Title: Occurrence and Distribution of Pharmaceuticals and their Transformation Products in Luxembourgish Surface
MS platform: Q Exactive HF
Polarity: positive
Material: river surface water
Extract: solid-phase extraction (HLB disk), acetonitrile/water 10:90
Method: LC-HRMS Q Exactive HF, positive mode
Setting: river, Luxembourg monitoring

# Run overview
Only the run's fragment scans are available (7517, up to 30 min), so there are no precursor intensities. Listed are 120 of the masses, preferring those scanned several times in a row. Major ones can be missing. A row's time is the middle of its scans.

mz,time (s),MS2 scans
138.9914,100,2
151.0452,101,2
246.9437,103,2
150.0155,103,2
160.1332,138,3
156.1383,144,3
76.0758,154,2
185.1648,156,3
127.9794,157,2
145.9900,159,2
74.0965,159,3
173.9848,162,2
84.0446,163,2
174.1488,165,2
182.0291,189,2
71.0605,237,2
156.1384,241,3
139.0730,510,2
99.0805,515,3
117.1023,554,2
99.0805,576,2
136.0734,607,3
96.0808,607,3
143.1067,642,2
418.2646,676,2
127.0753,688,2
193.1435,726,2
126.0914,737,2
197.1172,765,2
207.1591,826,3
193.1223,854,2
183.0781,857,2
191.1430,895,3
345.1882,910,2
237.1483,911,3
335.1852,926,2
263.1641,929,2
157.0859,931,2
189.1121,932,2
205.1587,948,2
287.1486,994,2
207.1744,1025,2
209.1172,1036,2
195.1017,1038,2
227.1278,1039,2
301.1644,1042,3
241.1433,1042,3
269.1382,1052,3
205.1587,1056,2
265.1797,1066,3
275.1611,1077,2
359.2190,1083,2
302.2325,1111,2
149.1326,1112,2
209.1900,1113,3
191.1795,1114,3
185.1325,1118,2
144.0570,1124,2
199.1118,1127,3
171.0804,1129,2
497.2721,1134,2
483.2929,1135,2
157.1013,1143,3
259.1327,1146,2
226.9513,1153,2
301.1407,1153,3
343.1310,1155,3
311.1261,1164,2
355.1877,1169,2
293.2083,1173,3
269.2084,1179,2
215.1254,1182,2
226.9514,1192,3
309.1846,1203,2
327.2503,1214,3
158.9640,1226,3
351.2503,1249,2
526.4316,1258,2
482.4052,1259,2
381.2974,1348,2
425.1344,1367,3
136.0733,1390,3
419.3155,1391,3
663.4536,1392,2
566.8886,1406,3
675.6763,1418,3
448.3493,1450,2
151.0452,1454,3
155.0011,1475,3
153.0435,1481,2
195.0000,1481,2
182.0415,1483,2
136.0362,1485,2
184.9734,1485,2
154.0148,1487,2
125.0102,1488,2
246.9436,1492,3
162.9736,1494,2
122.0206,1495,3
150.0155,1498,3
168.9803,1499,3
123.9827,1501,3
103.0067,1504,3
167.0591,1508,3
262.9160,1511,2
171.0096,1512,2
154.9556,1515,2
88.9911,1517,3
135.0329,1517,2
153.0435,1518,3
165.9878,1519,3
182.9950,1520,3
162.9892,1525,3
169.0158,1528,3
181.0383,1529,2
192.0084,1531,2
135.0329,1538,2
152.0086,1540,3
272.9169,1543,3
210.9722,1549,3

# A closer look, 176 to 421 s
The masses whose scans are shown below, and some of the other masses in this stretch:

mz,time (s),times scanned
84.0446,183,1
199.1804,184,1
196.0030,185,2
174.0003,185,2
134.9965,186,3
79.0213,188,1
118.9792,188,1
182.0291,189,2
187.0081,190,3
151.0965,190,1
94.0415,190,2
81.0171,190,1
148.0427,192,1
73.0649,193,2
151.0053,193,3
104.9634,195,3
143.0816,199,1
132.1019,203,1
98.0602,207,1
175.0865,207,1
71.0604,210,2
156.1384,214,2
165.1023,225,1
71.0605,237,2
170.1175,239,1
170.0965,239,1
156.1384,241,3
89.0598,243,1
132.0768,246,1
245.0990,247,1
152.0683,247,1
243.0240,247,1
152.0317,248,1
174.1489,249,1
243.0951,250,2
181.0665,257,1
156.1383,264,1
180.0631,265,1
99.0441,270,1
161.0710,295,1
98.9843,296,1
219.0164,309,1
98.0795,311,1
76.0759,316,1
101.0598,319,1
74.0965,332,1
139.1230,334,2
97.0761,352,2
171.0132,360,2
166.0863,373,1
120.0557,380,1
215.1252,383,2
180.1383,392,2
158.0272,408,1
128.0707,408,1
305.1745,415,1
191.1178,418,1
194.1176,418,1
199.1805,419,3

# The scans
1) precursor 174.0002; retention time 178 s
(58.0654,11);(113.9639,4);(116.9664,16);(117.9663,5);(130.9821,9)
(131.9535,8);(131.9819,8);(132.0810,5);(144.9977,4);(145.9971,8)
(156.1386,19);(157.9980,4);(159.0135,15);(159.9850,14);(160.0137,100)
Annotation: No confident match or formula.

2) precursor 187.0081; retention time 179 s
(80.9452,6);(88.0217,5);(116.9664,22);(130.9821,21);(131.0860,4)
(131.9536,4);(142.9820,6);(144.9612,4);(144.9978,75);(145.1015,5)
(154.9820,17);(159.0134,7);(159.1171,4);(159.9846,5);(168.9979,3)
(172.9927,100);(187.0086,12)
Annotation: Mass differences fit CH4O to 154.9820, C2H2O to 144.9978.

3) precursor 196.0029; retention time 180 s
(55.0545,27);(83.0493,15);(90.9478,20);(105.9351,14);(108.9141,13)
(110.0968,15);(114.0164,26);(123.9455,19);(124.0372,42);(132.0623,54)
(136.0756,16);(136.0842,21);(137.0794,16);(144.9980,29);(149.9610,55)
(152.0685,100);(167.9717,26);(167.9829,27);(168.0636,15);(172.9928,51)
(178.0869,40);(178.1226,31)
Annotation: Reads as iron adduct ion (FeC4H12O5+). This scan alone may not settle the call. Confidence 0.95.

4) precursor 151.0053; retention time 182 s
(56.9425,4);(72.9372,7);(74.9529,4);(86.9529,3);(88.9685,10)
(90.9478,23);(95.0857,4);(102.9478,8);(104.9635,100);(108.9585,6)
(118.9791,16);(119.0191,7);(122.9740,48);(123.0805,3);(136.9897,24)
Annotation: Reads as inorganic or metal-containing ion. Confidence 0.80.

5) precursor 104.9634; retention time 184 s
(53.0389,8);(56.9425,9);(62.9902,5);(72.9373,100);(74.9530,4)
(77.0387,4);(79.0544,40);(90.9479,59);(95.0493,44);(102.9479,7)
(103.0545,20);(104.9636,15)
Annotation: Reads as iron adduct ion (FeCH5O2+). Confidence 0.97.

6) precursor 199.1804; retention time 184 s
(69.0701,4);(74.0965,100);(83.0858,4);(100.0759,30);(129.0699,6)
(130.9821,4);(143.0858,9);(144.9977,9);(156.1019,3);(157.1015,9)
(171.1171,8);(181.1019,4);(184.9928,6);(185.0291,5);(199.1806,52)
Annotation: Tentative composition C11H23N2O+. The call may need more than this one scan. Confidence 0.83.
Peak assignments: 199.1806 C11H23N2O+ (precursor); 100.0759 C5H10NO+ loss of C6H13N; 83.0858 C6H11+; 74.0965 C4H12N+
Possible structures for C11H22N2O [M+H]+ (probability): 3-cyclohexyl-1,1-diethylurea, CCN(CC)C(=O)NC1CCCCC1 0.33; none of these 0.67

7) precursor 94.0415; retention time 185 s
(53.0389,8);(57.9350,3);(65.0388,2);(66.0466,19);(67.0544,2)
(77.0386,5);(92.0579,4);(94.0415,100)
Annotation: Mass differences fit CO to 66.0466. By mass alone: 77.0386 C6H5+, 65.0388 C5H5+, 53.0389 C4H5+.

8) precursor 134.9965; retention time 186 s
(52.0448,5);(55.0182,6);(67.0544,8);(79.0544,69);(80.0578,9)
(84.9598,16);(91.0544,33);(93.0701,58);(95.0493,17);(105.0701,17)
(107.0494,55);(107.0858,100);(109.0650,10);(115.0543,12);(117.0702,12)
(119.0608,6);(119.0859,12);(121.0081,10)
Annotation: By mass alone: 55.0182 C3H3O+.

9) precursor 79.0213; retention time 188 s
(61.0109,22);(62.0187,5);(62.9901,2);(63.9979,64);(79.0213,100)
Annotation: [M+H]+ of C2H6OS: Dimethyl sulfoxide, C[S+](C)[O-]. Confidence 0.90.
Peak assignments: 79.0213 C2H7OS+ (precursor); 61.0109 C2H5S+ loss of H2O
Possible structures for C2H6OS [M+H]+ (probability): Dimethyl sulfoxide, C[S+](C)[O-] 0.90; none of these 0.10

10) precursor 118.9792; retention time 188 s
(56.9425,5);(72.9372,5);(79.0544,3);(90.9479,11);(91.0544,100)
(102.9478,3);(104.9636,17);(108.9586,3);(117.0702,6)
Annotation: Mass differences fit C2H4 to 90.9479.

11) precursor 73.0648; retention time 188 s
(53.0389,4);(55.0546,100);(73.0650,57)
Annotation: Likely formula C4H8O ([M+H]+, ion C4H9O+). Confidence 0.95.
Peak assignments: 73.0650 C4H9O+ (precursor); 55.0546 C4H7+ loss of H2O
Possible structures for C4H8O [M+H]+ (probability): Butanone, CCC(C)=O 0.47; 2-methylpropanal, CC(C)C=O 0.11; none of these 0.42

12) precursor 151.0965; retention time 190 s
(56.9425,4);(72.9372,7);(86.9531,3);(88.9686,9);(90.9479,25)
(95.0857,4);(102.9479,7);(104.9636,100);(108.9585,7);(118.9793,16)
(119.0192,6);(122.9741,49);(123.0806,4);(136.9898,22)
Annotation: Likely formula C6H14O4 ([M+H]+, ion C6H15O4+). Much of the strong signal is not assigned to this ion.

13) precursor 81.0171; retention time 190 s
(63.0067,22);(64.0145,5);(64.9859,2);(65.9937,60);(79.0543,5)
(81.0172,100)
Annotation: Mass differences fit H2O to 63.0067.

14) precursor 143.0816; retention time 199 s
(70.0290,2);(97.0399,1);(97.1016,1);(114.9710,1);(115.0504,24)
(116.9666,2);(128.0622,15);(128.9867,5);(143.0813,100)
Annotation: Likely formula C6H10N2O2 ([M+H]+, ion C6H11N2O2+). This scan alone may not settle the call. Confidence 0.88.
Peak assignments: 143.0813 C6H11N2O2+ (precursor); 115.0504 C4H7N2O2+ loss of C2H4; 97.0399 C4H5N2O+ loss of C2H6O; 70.0290 C3H4NO+ loss of C3H7NO

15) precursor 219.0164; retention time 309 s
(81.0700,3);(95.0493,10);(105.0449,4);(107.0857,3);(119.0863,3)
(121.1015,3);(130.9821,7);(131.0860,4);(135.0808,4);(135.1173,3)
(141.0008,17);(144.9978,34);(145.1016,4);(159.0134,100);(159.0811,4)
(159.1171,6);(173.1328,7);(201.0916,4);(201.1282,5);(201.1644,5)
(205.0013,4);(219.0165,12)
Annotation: No confident match or formula.

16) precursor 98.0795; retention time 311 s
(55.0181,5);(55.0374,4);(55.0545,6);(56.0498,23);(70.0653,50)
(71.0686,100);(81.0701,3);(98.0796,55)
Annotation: The ion is C5H9N2+. The selected precursor is its M+1 isotope peak.

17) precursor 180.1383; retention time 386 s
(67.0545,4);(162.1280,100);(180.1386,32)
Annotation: The ion is C11H18NO+. Confidence 1.00.
Peak assignments: 180.1386 C11H18NO+ (precursor); 162.1280 C11H16N+ loss of H2O

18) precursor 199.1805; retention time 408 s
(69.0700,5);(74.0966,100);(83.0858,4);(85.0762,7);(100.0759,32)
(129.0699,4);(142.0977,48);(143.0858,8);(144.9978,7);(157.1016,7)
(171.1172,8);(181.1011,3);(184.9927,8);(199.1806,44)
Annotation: Likely formula C11H22N2O ([M+H]+, ion C11H23N2O+). Confidence 0.95. Likely class: Organic carbonic acids and derivatives.
Peak assignments: 199.1806 C11H23N2O+ (precursor); 100.0759 C5H10NO+ loss of C6H13N; 85.0762 C4H9N2+; 83.0858 C6H11+; 74.0966 C4H12N+; 69.0700 C5H9+
Possible structures for C11H22N2O [M+H]+ (probability): 3-cyclohexyl-1,1-diethylurea, CCN(CC)C(=O)NC1CCCCC1 0.27; none of these 0.73

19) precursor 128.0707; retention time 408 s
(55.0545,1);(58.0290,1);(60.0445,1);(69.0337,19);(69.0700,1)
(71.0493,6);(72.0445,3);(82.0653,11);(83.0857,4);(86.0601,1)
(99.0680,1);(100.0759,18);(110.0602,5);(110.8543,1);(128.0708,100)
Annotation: Likely formula C6H9NO2 ([M+H]+, ion C6H10NO2+). Confidence 0.86.
Peak assignments: 128.0708 C6H10NO2+ (precursor); 110.0602 C6H8NO+ loss of H2O; 100.0759 C5H10NO+ loss of CO; 82.0653 C5H8N+ loss of CH2O2; 72.0445 C3H6NO+ loss of C3H4O; 71.0493 C4H7O+ loss of C2H3NO; 69.0700 C5H9+ loss of CHNO2; 69.0337 C4H5O+ loss of C2H5NO; 60.0445 C2H6NO+ loss of C4H4O; 58.0290 C2H4NO+ loss of C4H6O; 55.0545 C4H7+ loss of C2H3NO2

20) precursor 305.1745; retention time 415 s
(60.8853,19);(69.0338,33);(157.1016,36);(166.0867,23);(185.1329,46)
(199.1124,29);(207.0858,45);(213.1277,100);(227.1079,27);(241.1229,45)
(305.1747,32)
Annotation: The ion is C18H25O4+. Confidence 0.99.
Peak assignments: 305.1747 C18H25O4+ (precursor); 241.1229 C16H17O2+; 227.1079 C15H15O2+; 213.1277 C15H17O+ loss of C3H8O3; 199.1124 C14H15O+; 185.1329 C14H17+; 157.1016 C12H13+; 69.0338 C4H5O+

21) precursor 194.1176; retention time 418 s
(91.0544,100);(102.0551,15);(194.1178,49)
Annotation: The ion is C11H16NO2+. Confidence 0.99.
Peak assignments: 194.1178 C11H16NO2+ (precursor); 102.0551 C4H8NO2+ loss of C7H8; 91.0544 C7H7+

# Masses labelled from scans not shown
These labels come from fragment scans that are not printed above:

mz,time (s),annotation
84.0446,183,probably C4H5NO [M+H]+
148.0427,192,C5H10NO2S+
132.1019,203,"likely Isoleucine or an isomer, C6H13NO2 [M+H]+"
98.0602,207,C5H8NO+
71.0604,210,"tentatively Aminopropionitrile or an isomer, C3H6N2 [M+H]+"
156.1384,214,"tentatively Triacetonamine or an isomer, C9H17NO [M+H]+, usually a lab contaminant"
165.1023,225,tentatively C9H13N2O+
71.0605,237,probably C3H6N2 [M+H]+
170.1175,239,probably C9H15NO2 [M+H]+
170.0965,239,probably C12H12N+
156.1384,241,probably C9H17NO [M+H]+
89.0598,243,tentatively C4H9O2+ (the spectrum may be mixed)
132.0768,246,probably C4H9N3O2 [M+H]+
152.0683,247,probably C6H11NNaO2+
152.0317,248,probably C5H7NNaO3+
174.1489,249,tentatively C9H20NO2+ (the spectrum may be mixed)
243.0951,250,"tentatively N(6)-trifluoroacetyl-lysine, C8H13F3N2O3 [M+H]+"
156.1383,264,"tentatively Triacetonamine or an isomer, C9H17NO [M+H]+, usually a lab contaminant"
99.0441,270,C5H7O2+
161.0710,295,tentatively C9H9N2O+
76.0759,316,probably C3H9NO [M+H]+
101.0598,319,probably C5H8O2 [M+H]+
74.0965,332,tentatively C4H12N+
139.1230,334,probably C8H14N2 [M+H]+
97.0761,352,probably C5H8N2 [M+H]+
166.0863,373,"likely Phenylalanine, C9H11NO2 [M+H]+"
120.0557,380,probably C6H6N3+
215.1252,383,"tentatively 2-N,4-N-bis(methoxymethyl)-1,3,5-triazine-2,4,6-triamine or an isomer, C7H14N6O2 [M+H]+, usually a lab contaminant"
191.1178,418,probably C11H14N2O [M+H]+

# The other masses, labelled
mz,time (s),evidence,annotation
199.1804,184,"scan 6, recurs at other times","tentatively C11H23N2O+ (perhaps background, or a peak's tail)"
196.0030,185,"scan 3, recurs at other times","probably an iron adduct ion (perhaps background, or a peak's tail)"
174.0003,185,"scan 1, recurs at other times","unlabelled (perhaps background, or a peak's tail)"
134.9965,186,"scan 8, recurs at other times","unlabelled (perhaps background, or a peak's tail)"
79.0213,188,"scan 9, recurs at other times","Dimethyl sulfoxide, C2H6OS [M+H]+, usually a lab contaminant (perhaps background, or a peak's tail)"
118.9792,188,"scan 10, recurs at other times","unlabelled (perhaps background, or a peak's tail)"
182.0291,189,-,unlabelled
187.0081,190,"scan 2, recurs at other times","unlabelled (perhaps background, or a peak's tail)"
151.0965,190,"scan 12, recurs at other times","probably C6H14O4 [M+H]+ (the spectrum may be mixed) (perhaps background, or a peak's tail)"
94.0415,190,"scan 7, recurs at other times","unlabelled (perhaps background, or a peak's tail)"
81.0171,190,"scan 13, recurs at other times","unlabelled (perhaps background, or a peak's tail)"
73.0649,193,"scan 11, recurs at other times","probably C4H8O [M+H]+ (perhaps background, or a peak's tail)"
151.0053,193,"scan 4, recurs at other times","probably an inorganic or metal-containing ion (perhaps background, or a peak's tail)"
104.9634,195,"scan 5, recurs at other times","probably an iron adduct ion (perhaps background, or a peak's tail)"
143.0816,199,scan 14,probably C6H10N2O2 [M+H]+
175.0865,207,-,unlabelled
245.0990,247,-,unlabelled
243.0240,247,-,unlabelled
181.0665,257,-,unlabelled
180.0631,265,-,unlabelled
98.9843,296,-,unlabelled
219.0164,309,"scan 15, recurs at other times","unlabelled (perhaps background, or a peak's tail)"
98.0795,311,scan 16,perhaps an isotope peak of C5H9N2+
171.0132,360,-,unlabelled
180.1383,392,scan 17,C11H18NO+
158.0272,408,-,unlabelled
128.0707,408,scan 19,probably C6H9NO2 [M+H]+
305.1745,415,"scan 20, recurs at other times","C18H25O4+ (perhaps background, or a peak's tail)"
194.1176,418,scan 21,C11H16NO2+
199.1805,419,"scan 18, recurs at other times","probably C11H22N2O [M+H]+ (perhaps background, or a peak's tail)"